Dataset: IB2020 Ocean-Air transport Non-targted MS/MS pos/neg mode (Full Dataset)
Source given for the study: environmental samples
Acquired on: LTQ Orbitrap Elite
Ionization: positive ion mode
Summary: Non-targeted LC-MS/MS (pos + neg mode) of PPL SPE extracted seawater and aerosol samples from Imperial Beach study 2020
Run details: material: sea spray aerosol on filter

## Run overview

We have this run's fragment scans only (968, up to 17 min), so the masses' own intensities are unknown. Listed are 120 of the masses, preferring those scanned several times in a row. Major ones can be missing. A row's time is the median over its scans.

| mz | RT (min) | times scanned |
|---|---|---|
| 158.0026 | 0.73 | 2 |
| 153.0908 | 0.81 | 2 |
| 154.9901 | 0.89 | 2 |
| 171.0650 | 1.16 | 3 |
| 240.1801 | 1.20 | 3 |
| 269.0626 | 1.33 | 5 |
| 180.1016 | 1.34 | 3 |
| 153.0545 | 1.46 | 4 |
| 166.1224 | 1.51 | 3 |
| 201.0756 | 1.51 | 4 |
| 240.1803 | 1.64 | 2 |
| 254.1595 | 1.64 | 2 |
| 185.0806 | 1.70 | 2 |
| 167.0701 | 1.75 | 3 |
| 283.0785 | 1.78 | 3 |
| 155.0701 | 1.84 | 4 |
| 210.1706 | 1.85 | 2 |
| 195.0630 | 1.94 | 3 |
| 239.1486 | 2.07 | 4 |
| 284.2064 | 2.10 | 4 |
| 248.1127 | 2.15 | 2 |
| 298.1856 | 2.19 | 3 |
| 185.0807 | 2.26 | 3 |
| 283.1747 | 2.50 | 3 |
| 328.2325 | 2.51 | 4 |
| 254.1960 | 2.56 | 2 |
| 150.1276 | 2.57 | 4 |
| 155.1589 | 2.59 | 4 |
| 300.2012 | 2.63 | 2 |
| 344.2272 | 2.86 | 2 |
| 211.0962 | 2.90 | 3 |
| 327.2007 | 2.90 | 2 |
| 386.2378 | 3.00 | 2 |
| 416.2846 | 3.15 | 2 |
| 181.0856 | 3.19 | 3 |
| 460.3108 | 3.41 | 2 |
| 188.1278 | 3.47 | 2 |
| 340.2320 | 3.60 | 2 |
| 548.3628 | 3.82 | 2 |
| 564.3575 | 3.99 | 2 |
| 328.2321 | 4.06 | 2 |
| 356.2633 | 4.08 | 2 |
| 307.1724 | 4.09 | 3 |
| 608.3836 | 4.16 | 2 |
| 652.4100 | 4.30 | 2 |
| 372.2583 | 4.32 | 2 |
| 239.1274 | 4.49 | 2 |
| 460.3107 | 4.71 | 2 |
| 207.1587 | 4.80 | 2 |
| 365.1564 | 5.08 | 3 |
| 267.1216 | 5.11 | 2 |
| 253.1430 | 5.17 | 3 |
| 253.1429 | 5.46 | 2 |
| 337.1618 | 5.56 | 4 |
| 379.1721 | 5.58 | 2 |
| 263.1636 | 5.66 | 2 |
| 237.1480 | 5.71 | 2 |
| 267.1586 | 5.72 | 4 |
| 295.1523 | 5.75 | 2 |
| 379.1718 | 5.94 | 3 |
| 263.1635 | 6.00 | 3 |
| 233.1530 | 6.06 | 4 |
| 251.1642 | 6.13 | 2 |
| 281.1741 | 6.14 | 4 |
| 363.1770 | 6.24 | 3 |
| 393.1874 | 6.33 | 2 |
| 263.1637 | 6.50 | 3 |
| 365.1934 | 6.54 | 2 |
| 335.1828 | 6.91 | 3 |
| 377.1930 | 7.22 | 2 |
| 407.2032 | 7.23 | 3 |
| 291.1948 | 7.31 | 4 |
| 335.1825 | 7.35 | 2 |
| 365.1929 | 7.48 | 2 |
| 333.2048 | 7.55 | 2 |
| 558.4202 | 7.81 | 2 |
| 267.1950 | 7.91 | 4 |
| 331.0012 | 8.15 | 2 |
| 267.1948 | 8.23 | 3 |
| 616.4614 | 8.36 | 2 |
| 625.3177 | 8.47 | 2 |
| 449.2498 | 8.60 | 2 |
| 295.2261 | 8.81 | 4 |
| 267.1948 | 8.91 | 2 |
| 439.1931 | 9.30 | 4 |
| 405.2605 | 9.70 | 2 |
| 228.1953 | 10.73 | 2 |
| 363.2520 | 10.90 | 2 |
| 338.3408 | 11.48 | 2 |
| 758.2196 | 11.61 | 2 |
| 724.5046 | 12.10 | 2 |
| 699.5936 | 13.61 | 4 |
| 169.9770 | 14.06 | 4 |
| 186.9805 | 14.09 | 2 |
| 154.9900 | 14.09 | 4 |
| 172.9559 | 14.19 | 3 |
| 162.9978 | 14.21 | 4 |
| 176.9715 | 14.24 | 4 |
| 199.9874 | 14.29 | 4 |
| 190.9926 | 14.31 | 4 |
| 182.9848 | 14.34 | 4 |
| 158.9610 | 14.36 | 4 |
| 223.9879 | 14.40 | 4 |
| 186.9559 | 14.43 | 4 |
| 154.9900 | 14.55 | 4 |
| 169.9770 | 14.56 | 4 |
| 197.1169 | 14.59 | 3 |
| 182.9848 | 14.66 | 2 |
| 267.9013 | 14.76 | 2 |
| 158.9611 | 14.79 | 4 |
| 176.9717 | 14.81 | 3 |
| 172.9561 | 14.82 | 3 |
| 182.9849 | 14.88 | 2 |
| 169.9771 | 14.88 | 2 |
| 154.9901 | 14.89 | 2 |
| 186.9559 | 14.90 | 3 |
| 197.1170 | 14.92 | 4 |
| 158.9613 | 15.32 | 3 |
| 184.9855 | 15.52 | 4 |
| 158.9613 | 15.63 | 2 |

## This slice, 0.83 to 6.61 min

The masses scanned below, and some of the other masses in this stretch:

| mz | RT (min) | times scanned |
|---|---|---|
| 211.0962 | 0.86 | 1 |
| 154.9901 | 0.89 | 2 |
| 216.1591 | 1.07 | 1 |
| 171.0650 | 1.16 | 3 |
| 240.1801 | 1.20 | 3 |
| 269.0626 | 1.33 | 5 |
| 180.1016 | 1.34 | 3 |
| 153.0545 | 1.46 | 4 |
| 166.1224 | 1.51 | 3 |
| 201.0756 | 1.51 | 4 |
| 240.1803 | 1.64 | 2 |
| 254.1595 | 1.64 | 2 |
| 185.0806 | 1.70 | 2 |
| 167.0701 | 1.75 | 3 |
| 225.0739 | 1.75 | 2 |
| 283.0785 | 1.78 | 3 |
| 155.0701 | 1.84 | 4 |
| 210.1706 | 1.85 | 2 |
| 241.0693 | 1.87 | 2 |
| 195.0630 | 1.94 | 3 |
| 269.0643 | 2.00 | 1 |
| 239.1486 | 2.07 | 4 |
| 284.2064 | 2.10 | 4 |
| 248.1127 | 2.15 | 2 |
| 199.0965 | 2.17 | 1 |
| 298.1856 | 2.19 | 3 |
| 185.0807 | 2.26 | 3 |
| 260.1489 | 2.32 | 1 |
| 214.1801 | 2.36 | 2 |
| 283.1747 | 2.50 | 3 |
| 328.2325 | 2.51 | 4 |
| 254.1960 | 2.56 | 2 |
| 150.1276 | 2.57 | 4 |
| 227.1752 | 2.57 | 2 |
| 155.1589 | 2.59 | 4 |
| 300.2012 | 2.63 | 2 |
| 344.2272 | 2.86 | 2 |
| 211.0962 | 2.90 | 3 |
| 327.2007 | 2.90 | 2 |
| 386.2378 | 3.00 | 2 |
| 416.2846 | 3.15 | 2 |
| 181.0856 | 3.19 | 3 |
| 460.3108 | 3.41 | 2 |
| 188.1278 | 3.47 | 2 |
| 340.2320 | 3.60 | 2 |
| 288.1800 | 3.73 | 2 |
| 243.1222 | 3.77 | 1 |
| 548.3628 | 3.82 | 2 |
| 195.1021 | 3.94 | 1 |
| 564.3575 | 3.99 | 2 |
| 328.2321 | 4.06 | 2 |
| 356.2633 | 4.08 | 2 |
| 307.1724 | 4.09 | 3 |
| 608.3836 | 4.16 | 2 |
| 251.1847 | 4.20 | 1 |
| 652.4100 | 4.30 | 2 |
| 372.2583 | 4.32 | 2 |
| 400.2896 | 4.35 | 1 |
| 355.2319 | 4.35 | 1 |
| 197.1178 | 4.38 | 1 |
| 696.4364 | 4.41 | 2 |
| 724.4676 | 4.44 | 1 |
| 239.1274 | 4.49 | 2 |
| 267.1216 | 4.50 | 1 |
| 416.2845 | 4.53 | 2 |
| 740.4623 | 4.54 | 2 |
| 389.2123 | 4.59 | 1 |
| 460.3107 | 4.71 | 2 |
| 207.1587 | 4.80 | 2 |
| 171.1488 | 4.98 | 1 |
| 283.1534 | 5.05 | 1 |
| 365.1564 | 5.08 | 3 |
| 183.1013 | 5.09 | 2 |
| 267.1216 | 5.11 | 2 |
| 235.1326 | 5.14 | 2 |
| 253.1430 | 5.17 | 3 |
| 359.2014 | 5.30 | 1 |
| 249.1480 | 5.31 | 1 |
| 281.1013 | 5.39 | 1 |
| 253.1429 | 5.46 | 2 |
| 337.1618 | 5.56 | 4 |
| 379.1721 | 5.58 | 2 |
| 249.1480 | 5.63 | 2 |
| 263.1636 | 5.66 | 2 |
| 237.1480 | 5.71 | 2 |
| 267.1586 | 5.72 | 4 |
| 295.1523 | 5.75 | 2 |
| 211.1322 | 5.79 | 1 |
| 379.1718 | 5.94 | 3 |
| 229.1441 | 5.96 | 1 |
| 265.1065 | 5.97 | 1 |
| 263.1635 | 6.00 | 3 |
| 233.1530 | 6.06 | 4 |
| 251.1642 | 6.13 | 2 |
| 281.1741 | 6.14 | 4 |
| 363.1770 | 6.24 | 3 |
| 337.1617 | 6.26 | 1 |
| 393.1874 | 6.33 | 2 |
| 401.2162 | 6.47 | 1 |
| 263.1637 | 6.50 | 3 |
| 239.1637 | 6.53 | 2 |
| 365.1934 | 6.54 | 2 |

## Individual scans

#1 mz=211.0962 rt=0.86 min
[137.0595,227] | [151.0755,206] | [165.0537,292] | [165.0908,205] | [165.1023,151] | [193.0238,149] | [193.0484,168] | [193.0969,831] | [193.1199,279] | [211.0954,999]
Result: Ion formula probably C11H15O4+.

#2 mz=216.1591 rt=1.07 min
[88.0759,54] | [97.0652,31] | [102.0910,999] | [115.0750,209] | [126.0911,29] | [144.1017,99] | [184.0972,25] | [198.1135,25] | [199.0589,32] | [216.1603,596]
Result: Tentative formulas, best first: C11H22NO3+, score 0.68. The first would be C11H21NO3 as [M+H]+. If C11H22NO3+: assigned ions: 144.1017 C7H14NO2+, 115.0750 C6H11O2+, 102.0910 C5H12NO+, 88.0759 C4H10NO+. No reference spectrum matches.

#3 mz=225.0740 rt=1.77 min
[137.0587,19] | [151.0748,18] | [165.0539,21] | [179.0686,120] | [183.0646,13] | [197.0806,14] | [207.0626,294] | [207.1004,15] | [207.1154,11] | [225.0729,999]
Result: Losses from the precursor: H2O to 207.0626, CH2O2 to 179.0686. By mass alone: 151.0748 C9H11O2+. Formula: undetermined. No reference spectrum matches.

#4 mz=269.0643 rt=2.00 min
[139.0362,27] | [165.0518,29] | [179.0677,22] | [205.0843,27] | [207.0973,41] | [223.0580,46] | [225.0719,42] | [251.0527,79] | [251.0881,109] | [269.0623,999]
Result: Losses from the precursor: H2O to 251.0527, CH2O2 to 223.0580. Formula: undetermined. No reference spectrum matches.

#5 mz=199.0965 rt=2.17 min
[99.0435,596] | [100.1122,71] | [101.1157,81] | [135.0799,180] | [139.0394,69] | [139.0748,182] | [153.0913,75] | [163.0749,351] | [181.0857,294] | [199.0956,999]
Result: Likely formula C10H14O4 ([M+H]+, ion C10H15O4+). Confidence 0.85.
Chance of each structure for C10H14O4 [M+H]+: 1-(2-methyl-5-oxooxolan-2-yl)pentane-1,4-dione, CC(=O)CCC(=O)C1(C)CCC(=O)O1, p=0.20 | none of these, p=0.80
Peak assignments: 199.0956 C10H15O4+ (precursor) | 181.0857 C10H13O3+ loss of H2O | 163.0749 C10H11O2+ loss of 2 H2O | 153.0913 C9H13O2+ loss of CH2O2 | 139.0748 C8H11O2+ loss of C2H4O2 | 139.0394 C7H7O3+ loss of C3H8O | 135.0799 C9H11O+ loss of CH2O2 + H2O | 99.0435 C5H7O2+

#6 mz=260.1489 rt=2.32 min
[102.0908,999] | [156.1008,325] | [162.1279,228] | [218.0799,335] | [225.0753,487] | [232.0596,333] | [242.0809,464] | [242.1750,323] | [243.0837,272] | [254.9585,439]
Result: By mass alone: 102.0908 C5H12NO+. Formula: undetermined. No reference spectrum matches.

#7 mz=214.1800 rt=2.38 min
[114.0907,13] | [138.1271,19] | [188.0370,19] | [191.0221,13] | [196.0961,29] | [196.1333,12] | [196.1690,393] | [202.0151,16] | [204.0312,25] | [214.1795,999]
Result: Likely formula C12H23NO2 ([M+H]+, ion C12H24NO2+). Confidence 0.74.
Peak assignments: 214.1795 C12H24NO2+ (precursor) | 196.1690 C12H22NO+ loss of H2O | 138.1271 C9H16N+ loss of C3H8O2

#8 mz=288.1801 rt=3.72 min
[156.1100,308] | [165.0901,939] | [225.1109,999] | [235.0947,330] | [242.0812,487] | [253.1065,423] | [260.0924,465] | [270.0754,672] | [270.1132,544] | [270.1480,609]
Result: Formula: undetermined. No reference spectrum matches.

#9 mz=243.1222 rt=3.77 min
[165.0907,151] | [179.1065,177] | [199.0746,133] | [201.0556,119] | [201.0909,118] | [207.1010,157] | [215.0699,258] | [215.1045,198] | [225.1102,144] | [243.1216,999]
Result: Ion formula probably C12H19O5+.

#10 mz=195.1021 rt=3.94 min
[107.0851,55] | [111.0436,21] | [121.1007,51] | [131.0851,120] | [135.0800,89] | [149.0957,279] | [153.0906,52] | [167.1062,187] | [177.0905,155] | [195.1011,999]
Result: Losses from the precursor: H2O to 177.0905, CO to 167.1062, CH2O2 to 149.0957, CH2O2 + H2O to 131.0851. By mass alone: 167.1062 C10H15O2+, 153.0906 C9H13O2+, 149.0957 C10H13O+, 135.0800 C9H11O+, 131.0851 C10H11+, 121.1007 C9H13+, 111.0436 C6H7O2+, 107.0851 C8H11+. Formula: undetermined. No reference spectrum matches.

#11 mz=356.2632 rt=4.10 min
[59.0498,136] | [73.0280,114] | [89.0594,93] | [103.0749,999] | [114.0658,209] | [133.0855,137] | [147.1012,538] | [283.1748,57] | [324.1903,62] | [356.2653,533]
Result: By mass alone: 147.1012 C7H15O3+, 133.0855 C6H13O3+, 114.0658 C4H8N3O+, 103.0749 C5H11O2+, 89.0594 C4H9O2+, 73.0280 C3H5O2+. Formula: undetermined. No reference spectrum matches.

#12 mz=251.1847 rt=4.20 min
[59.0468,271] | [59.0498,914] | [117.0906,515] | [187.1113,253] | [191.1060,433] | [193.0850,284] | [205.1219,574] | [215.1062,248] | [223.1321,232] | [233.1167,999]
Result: Likely formula C12H26O5 ([M+H]+, ion C12H27O5+).

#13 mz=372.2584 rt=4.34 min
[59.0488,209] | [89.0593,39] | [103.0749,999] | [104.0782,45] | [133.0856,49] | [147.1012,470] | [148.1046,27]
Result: [M+NH4]+ of C16H34O8, probably COCCOCCOCCOCCOCCOCCOCCOC. Confidence 0.79. Class: Organooxygen compounds.
Chance of each structure for C16H34O8 [M+NH4]+: COCCOCCOCCOCCOCCOCCOCCOC, p=0.79 | none of these, p=0.21
Peak assignments: 147.1012 C7H15O3+ from *CCOCCOCCOC | 133.0856 C6H13O3+ from *COCCOCCOC | 103.0749 C5H11O2+ from *CCOCCOC | 59.0488 C3H7O+

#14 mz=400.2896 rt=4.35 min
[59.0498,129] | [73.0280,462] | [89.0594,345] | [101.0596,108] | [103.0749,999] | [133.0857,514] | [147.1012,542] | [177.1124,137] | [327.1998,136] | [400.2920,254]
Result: Ion formula probably C18H42NO8+. The call may need more than this one scan. Confidence 0.71.
Peak assignments: 400.2920 C18H42NO8+ (precursor) | 327.1998 C14H31O8+ loss of C4H11N | 177.1124 C8H17O4+ | 147.1012 C7H15O3+ | 133.0857 C6H13O3+ | 103.0749 C5H11O2+ | 101.0596 C5H9O2+ | 89.0594 C4H9O2+ | 73.0280 C3H5O2+ | 59.0498 C3H7O+

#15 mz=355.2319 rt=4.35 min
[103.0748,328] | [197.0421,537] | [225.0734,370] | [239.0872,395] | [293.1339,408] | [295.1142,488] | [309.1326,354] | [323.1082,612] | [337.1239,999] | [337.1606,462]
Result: Ion formula probably C16H35O8+. Another ion of the same compound would help confirm this.

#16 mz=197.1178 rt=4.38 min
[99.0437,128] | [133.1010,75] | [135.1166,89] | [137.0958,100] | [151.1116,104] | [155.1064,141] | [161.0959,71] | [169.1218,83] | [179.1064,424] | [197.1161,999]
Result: Losses from the precursor: H2O to 179.1064, C2H2O to 155.1064, CH2O2 to 151.1116, C2H4O2 to 137.0958. By mass alone: 169.1218 C10H17O2+, 155.1064 C9H15O2+, 151.1116 C10H15O+, 137.0958 C9H13O+, 135.1166 C10H15+, 133.1010 C10H13+, 99.0437 C5H7O2+. Formula: undetermined. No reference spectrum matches.

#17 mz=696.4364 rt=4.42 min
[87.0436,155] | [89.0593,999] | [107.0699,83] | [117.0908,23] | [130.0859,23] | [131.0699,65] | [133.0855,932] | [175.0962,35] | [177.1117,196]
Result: [M+NH4]+ of C30H62O16, probably HO-PEG15-OH, OCCOCCOCCOCCOCCOCCOCCOCCOCCOCCOCCOCCOCCOCCOCCO. Confidence 0.89. Class: Organooxygen compounds.
Chance of each structure for C30H62O16 [M+NH4]+: HO-PEG15-OH, OCCOCCOCCOCCOCCOCCOCCOCCOCCOCCOCCOCCOCCOCCOCCO, p=0.89 | none of these, p=0.11
Peak assignments: 177.1117 C8H17O4+ from *CCOCCOCCOCCO | 133.0855 C6H13O3+ from *CCOCCOCCO | 131.0699 C6H11O3+ | 107.0699 C4H11O3+ from *OCCOCCO | 89.0593 C4H9O2+ from *CCOCCO | 87.0436 C4H7O2+

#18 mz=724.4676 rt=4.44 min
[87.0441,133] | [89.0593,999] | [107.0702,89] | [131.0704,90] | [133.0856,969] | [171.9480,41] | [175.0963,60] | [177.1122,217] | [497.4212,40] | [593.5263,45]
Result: Ion formula probably C32H70NO16+. Confidence 0.59.
Chance of each structure for C32H66O16 [M+NH4]+: OCCOCCOCCOCCOCCOCCOCCOCCCCOCCOCCOCCOCCOCCOCCOCCO (in silico), p=0.11 | CCOCCOCCOCCOCCOCCOCCOCCOCCOCCOCCOCCOCCOCCOCCOCCO, p=0.04 | none of these, p=0.85
Peak assignments: 177.1122 C8H17O4+ | 175.0963 C8H15O4+ | 133.0856 C6H13O3+ | 131.0704 C6H11O3+ | 107.0702 C4H11O3+ | 89.0593 C4H9O2+ | 87.0441 C4H7O2+

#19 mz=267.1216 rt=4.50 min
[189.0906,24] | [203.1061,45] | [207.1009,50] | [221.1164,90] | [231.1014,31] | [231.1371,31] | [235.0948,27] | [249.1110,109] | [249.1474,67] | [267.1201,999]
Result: Losses from the precursor: H2O to 249.1110, CH2O2 to 221.1164, C2H4O2 to 207.1009, CH2O2 + H2O to 203.1061. Formula: undetermined. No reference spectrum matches.

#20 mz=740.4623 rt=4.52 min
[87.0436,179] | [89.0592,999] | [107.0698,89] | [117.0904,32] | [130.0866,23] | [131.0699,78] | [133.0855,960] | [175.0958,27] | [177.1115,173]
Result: [M+NH4]+ of C32H66O17, probably HO-PEG16-OH, OCCOCCOCCOCCOCCOCCOCCOCCOCCOCCOCCOCCOCCOCCOCCOCCO. Confidence 0.84. Class: Organooxygen compounds.
Chance of each structure for C32H66O17 [M+NH4]+: HO-PEG16-OH, OCCOCCOCCOCCOCCOCCOCCOCCOCCOCCOCCOCCOCCOCCOCCOCCO, p=0.84 | none of these, p=0.16
Peak assignments: 177.1115 C8H17O4+ from *CCOCCOCCOCCO | 133.0855 C6H13O3+ from *CCOCCOCCO | 131.0699 C6H11O3+ | 107.0698 C4H11O3+ from *OCCOCCO | 89.0592 C4H9O2+ from *CCOCCO | 87.0436 C4H7O2+

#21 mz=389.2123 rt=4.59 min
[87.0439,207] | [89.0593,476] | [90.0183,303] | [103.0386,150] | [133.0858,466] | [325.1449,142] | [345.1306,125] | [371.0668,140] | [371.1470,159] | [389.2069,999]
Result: By mass alone: 133.0858 C6H13O3+, 103.0386 C4H7O3+, 89.0593 C4H9O2+, 87.0439 C4H7O2+. Often a marker: 133.0858 (polyethylene glycol unit), 89.0593 (polyethylene glycol unit); isomers are possible. Formula: undetermined. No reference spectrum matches.

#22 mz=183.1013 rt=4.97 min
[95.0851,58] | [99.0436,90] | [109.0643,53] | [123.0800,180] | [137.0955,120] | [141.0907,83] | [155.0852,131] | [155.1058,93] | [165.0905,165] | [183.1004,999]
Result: Likely formula C10H14O3 ([M+H]+, ion C10H15O3+). Confidence 0.78.
Peak assignments: 183.1004 C10H15O3+ (precursor) | 165.0905 C10H13O2+ loss of H2O | 155.1058 C9H15O2+ loss of CO | 141.0907 C8H13O2+ loss of C2H2O | 137.0955 C9H13O+ loss of CH2O2 | 123.0800 C8H11O+ loss of C2H4O2 | 109.0643 C7H9O+ loss of C3H6O2 | 99.0436 C5H7O2+ loss of C5H8O | 95.0851 C7H11+ loss of C3H4O3

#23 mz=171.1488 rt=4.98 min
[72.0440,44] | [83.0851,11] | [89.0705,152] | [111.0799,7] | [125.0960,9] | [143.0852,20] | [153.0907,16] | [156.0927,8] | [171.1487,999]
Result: Tentatively 3-Cyclohexyl-1,1-dimethylurea, CN(C)C(=O)NC1CCCCC1 or a related isomer (C9H18N2O, [M+H]+). Confidence 0.50.
Chance of each structure for C9H18N2O [M+H]+: 3-Cyclohexyl-1,1-dimethylurea, CN(C)C(=O)NC1CCCCC1, p=0.31 | none of these, p=0.69
Peak assignments: 171.1487 C9H19N2O+ (precursor) | 125.0960 C8H13O+ loss of CH6N2 | 111.0799 C7H11O+ loss of C2H8N2 | 89.0705 C3H9N2O+ loss of C6H10 | 83.0851 C6H11+ loss of C3H8N2O | 72.0440 C3H6NO+ loss of C6H13N

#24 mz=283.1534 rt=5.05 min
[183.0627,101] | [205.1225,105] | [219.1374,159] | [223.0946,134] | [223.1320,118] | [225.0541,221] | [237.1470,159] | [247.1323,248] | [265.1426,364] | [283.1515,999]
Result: Likely formula C15H22O5 ([M+H]+, ion C15H23O5+). Confidence 0.76.
Chance of each structure for C15H22O5 [M+H]+: artemisinin, CC1CCC2C(C)C(=O)OC3OC4(C)CCC1C32OO4, p=0.14 | CCC1C(=O)OC2OC3(C)CCC4CCCC1C42OO3, p=0.04 | 3,4-dimethyl-5-carboxypropyl-2-furanpentanoic acid, Cc1c(CCCCC(=O)O)oc(CCCC(=O)O)c1C, p=0.04 | none of these, p=0.78
Peak assignments: 283.1515 C15H23O5+ (precursor) | 265.1426 C15H21O4+ loss of H2O | 247.1323 C15H19O3+ loss of 2 H2O | 237.1470 C14H21O3+ loss of CH2O2 | 223.1320 C13H19O3+ loss of C2H4O2 | 219.1374 C14H19O2+ loss of CH2O2 + H2O | 205.1225 C13H17O2+ loss of C2H6O3

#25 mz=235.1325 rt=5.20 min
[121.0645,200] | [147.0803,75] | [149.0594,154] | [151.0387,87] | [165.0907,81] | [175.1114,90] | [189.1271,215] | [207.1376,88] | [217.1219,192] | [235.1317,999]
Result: The ion is C14H19O3+. Confidence 1.00.
Peak assignments: 235.1317 C14H19O3+ (precursor) | 217.1219 C14H17O2+ loss of H2O | 207.1376 C13H19O2+ loss of CO | 189.1271 C13H17O+ loss of CH2O2 | 175.1114 C12H15O+ loss of C2H4O2 | 165.0907 C10H13O2+ loss of C4H6O | 151.0387 C8H7O3+ loss of C6H12 | 149.0594 C9H9O2+ loss of C5H10O | 147.0803 C10H11O+ loss of C4H8O2 | 121.0645 C8H9O+

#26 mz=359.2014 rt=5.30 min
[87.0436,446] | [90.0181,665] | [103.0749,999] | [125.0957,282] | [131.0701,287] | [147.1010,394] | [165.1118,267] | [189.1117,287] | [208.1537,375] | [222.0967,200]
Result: By mass alone: 165.1118 C7H17O4+, 147.1010 C7H15O3+, 131.0701 C6H11O3+, 125.0957 C8H13O+, 103.0749 C5H11O2+, 87.0436 C4H7O2+. Tentative formulas, best first: C13H31N2O9+, score 0.08. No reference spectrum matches.

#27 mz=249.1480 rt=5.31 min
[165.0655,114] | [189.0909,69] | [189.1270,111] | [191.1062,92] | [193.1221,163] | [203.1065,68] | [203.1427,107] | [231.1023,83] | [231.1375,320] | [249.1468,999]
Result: Likely formula C15H20O3 ([M+H]+, ion C15H21O3+). Confidence 1.00.
Chance of each structure for C15H20O3 [M+H]+: parthenolide, C=C1C(=O)OC2C1CCC(C)=CCCC1(C)OC21, p=0.17 | Eremofortin B, C=C(C)C1CC2(C)C(=CC1=O)C1OC1C(O)C2C, p=0.04 | Terrecyclic Acid, C=C1C(=O)CC2C3CCC(C(=O)O)C12CC3(C)C, p=0.03 | none of these, p=0.76
Peak assignments: 249.1468 C15H21O3+ (precursor) | 231.1375 C15H19O2+ loss of H2O | 203.1427 C14H19O+ loss of CH2O2 | 203.1065 C13H15O2+ loss of C2H6O | 193.1221 C12H17O2+ loss of C3H4O | 191.1062 C12H15O2+ loss of C3H6O | 189.1270 C13H17O+ loss of C2H4O2 | 189.0909 C12H13O2+ loss of C3H8O

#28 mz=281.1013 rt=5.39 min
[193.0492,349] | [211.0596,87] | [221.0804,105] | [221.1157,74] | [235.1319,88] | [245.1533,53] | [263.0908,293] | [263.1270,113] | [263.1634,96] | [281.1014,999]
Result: The ion is C14H17O6+. Confidence 1.00.
Peak assignments: 281.1014 C14H17O6+ (precursor) | 263.0908 C14H15O5+ loss of H2O | 221.0804 C12H13O4+ loss of C2H4O2 | 211.0596 C10H11O5+ loss of C4H6O | 193.0492 C10H9O4+ loss of C4H8O2

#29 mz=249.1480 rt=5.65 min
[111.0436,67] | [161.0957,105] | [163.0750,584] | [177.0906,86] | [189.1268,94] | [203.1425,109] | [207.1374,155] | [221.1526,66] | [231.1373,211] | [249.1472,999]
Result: The ion is C15H21O3+. Confidence 1.00.
Peak assignments: 249.1472 C15H21O3+ (precursor) | 231.1373 C15H19O2+ loss of H2O | 221.1526 C14H21O2+ loss of CO | 207.1374 C13H19O2+ loss of C2H2O | 203.1425 C14H19O+ loss of CH2O2 | 189.1268 C13H17O+ loss of C2H4O2 | 177.0906 C11H13O2+ loss of C4H8O | 163.0750 C10H11O2+ loss of C5H10O | 161.0957 C11H13O+ loss of C4H8O2 | 111.0436 C6H7O2+

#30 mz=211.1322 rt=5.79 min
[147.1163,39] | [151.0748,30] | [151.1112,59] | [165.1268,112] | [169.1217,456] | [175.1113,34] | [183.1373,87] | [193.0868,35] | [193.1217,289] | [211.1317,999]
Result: Likely formula C12H18O3 ([M+H]+, ion C12H19O3+). Confidence 0.76.
Peak assignments: 211.1317 C12H19O3+ (precursor) | 193.1217 C12H17O2+ loss of H2O | 183.1373 C11H19O2+ loss of CO | 175.1113 C12H15O+ loss of 2 H2O | 169.1217 C10H17O2+ loss of C2H2O | 165.1268 C11H17O+ loss of CH2O2 | 151.1112 C10H15O+ loss of C2H4O2 | 151.0748 C9H11O2+ loss of C3H8O | 147.1163 C11H15+ loss of CH2O2 + H2O

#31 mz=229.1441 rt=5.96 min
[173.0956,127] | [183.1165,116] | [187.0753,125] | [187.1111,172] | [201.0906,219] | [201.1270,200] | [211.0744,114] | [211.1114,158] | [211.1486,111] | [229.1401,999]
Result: Formula: undetermined. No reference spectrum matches.

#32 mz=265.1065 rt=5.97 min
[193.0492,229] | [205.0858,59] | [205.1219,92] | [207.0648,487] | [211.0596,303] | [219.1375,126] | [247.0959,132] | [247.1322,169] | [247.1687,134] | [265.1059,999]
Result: The ion is C14H17O5+. Confidence 1.00.
Peak assignments: 265.1059 C14H17O5+ (precursor) | 247.0959 C14H15O4+ loss of H2O | 211.0596 C10H11O5+ loss of C4H6 | 207.0648 C11H11O4+ loss of C3H6O | 205.0858 C12H13O3+ loss of C2H4O2 | 193.0492 C10H9O4+ loss of C4H8O

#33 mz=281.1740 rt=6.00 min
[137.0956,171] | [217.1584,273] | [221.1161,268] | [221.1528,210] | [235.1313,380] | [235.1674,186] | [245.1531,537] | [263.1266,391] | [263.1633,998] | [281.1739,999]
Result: Likely formula C16H24O4 ([M+H]+, ion C16H25O4+). Confidence 0.85.
Chance of each structure for C16H24O4 [M+H]+: CC1CCCC=CC2CC(O)CC2C(O)C=CC(=O)O1, p=0.46 | none of these, p=0.54
Peak assignments: 281.1739 C16H25O4+ (precursor) | 263.1633 C16H23O3+ loss of H2O | 245.1531 C16H21O2+ loss of 2 H2O | 235.1674 C15H23O2+ loss of CH2O2 | 235.1313 C14H19O3+ loss of C2H6O | 221.1528 C14H21O2+ loss of C2H4O2 | 221.1161 C13H17O3+ loss of C3H8O | 217.1584 C15H21O+ loss of CH2O2 + H2O | 137.0956 C9H13O+

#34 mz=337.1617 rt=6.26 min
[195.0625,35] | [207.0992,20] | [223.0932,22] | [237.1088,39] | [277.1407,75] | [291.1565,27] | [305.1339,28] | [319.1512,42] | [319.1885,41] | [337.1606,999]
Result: Losses from the precursor: H2O to 319.1512, CH2O2 to 291.1565, C2H4O2 to 277.1407. Formula: undetermined. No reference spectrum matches.

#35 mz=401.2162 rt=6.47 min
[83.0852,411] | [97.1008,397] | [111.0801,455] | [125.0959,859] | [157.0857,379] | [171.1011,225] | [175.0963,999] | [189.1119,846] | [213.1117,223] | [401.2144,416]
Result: Ion formula probably C20H33O8+. Confidence 0.70.
Peak assignments: 401.2144 C20H33O8+ (precursor) | 213.1117 C11H17O4+ | 189.1119 C9H17O4+ | 175.0963 C8H15O4+ | 171.1011 C9H15O3+ | 157.0857 C8H13O3+ | 125.0959 C8H13O+ | 111.0801 C7H11O+ | 97.1008 C7H13+ | 83.0852 C6H11+

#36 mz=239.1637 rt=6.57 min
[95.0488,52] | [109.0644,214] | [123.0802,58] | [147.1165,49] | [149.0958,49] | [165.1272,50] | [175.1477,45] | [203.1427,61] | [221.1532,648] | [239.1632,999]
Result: Likely formula C14H22O3 ([M+H]+, ion C14H23O3+). Confidence 0.90.
Peak assignments: 239.1632 C14H23O3+ (precursor) | 221.1532 C14H21O2+ loss of H2O | 203.1427 C14H19O+ loss of 2 H2O | 175.1477 C13H19+ loss of CH2O2 + H2O | 165.1272 C11H17O+ loss of C3H6O2 | 149.0958 C10H13O+ loss of C4H10O2 | 147.1165 C11H15+ loss of C3H8O3 | 123.0802 C8H11O+ | 109.0644 C7H9O+ | 95.0488 C6H7O+

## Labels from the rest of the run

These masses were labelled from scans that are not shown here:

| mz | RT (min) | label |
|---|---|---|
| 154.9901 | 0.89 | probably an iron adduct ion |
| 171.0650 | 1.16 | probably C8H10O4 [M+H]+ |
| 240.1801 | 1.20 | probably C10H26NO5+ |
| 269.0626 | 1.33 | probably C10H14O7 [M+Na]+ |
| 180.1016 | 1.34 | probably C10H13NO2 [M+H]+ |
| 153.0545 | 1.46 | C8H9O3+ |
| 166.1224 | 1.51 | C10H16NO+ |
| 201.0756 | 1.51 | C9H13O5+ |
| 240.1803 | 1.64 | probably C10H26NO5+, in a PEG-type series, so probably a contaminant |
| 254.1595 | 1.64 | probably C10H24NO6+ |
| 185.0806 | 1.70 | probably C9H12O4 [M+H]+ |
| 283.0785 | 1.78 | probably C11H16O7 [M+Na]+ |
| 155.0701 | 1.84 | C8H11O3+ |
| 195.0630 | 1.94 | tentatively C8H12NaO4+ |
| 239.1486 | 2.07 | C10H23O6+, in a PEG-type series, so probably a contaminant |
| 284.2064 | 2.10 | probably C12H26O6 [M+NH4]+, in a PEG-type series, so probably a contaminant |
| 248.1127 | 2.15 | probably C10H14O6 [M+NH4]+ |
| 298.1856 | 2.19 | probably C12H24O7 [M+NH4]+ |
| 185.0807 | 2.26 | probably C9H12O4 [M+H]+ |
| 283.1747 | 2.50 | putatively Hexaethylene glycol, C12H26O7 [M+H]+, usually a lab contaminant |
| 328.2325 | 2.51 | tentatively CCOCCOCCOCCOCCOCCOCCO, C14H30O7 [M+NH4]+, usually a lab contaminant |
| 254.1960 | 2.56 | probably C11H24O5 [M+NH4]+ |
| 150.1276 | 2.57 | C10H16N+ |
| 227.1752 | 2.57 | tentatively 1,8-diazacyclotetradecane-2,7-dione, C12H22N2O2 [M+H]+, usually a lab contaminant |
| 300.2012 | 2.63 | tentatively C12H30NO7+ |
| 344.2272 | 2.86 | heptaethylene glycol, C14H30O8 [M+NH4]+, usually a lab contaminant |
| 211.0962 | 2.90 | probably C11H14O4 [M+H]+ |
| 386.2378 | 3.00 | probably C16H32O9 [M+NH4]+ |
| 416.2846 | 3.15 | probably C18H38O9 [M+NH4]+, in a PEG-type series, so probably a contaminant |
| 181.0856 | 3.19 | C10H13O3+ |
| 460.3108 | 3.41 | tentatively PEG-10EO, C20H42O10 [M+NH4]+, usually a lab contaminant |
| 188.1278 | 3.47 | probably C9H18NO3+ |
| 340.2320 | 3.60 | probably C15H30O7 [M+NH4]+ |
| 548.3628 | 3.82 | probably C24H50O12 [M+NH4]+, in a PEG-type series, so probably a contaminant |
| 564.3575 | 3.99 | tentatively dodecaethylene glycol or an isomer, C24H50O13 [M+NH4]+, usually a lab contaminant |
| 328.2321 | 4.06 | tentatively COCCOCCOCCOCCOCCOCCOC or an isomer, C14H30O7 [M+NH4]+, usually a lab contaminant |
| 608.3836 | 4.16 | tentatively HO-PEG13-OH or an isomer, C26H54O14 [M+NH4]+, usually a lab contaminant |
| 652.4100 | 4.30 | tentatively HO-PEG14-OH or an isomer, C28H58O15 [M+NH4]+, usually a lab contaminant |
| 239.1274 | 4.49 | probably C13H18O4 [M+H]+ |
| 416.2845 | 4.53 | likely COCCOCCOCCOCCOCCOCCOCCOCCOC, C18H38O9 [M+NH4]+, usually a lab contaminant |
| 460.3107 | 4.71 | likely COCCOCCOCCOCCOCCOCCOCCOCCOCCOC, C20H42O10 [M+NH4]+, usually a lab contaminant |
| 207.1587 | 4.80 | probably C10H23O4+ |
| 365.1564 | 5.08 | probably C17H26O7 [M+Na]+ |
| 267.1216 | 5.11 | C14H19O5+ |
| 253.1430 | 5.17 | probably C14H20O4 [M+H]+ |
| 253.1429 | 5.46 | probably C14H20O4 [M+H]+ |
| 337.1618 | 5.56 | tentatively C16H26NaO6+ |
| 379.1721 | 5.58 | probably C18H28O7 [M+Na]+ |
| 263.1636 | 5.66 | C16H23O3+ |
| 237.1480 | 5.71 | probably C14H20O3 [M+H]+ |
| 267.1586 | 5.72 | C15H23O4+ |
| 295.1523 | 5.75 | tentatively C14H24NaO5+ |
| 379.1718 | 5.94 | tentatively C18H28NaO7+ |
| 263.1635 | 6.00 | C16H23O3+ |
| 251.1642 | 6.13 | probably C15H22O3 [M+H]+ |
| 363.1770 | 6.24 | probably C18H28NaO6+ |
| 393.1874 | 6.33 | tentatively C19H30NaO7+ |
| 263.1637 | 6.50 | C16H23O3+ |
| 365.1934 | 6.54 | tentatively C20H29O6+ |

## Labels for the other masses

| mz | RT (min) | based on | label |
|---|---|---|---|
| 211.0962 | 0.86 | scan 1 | tentatively C11H15O4+ |
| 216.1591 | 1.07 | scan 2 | unknown |
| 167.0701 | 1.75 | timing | probably [M+H-H2O]+ of the molecule that gives 185.0806 (C9H12O4) |
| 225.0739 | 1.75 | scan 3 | unknown |
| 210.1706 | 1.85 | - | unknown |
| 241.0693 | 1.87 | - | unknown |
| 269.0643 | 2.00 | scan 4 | unknown |
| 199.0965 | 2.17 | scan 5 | probably C10H14O4 [M+H]+ |
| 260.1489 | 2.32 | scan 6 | unknown |
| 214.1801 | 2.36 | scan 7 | probably C12H23NO2 [M+H]+ |
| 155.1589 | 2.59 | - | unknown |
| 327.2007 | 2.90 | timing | probably [M+H]+ of the molecule that gives 344.2272 (heptaethylene glycol), usually a lab contaminant |
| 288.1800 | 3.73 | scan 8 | unknown |
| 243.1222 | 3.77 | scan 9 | tentatively C12H19O5+ |
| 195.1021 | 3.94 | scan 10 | unknown |
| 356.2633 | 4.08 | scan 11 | unknown |
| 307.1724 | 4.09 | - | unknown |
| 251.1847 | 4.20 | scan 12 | probably C12H26O5 [M+H]+ |
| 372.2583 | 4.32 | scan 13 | likely COCCOCCOCCOCCOCCOCCOCCOC, C16H34O8 [M+NH4]+, usually a lab contaminant |
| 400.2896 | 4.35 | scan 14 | tentatively C18H42NO8+ |
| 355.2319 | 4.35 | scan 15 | tentatively C16H35O8+ |
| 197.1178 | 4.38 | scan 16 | unknown |
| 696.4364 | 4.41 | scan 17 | likely HO-PEG15-OH, C30H62O16 [M+NH4]+, usually a lab contaminant |
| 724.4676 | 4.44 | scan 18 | tentatively C32H70NO16+ |
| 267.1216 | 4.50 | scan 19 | unknown |
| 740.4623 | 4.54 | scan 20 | likely HO-PEG16-OH, C32H66O17 [M+NH4]+, usually a lab contaminant |
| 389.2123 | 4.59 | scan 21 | unknown |
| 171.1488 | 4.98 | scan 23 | tentatively 3-Cyclohexyl-1,1-dimethylurea or an isomer, C9H18N2O [M+H]+ |
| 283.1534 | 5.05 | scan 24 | probably C15H22O5 [M+H]+ |
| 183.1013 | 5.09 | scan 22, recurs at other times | probably C10H14O3 [M+H]+ (perhaps background, or a peak's tail) |
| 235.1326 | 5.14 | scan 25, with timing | probably [M+H-H2O]+ of the molecule that gives 253.1430 (C14H20O4) |
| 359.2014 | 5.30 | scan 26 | unknown |
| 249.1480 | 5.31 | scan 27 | probably C15H20O3 [M+H]+ |
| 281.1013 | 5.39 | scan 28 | C14H17O6+ |
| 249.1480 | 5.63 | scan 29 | C15H21O3+ |
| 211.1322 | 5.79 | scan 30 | probably C12H18O3 [M+H]+ |
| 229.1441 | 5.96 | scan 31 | unknown |
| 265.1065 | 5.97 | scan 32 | C14H17O5+ |
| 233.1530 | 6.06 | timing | probably [M+H-H2O]+ of the molecule that gives 251.1642 (C15H22O3) |
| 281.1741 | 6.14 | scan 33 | probably C16H24O4 [M+H]+ |
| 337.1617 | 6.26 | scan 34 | unknown |
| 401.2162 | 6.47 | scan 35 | tentatively C20H33O8+ |
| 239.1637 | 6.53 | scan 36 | probably C14H22O3 [M+H]+ |

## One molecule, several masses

- At 1.70 min, 2 masses probably come from one molecule, C9H12O4: 185.0806 [M+H]+ and 167.0701 [M+H-H2O]+.
- At 2.86 min, 2 masses probably come from one molecule, heptaethylene glycol (C14H30O8), usually a lab contaminant: 344.2272 [M+NH4]+ and 327.2007 [M+H]+.
- At 5.17 min, 2 masses probably come from one molecule, C14H20O4: 253.1430 [M+H]+ and 235.1326 [M+H-H2O]+.
- At 6.13 min, 2 masses probably come from one molecule, C15H22O3: 251.1642 [M+H]+ and 233.1530 [M+H-H2O]+.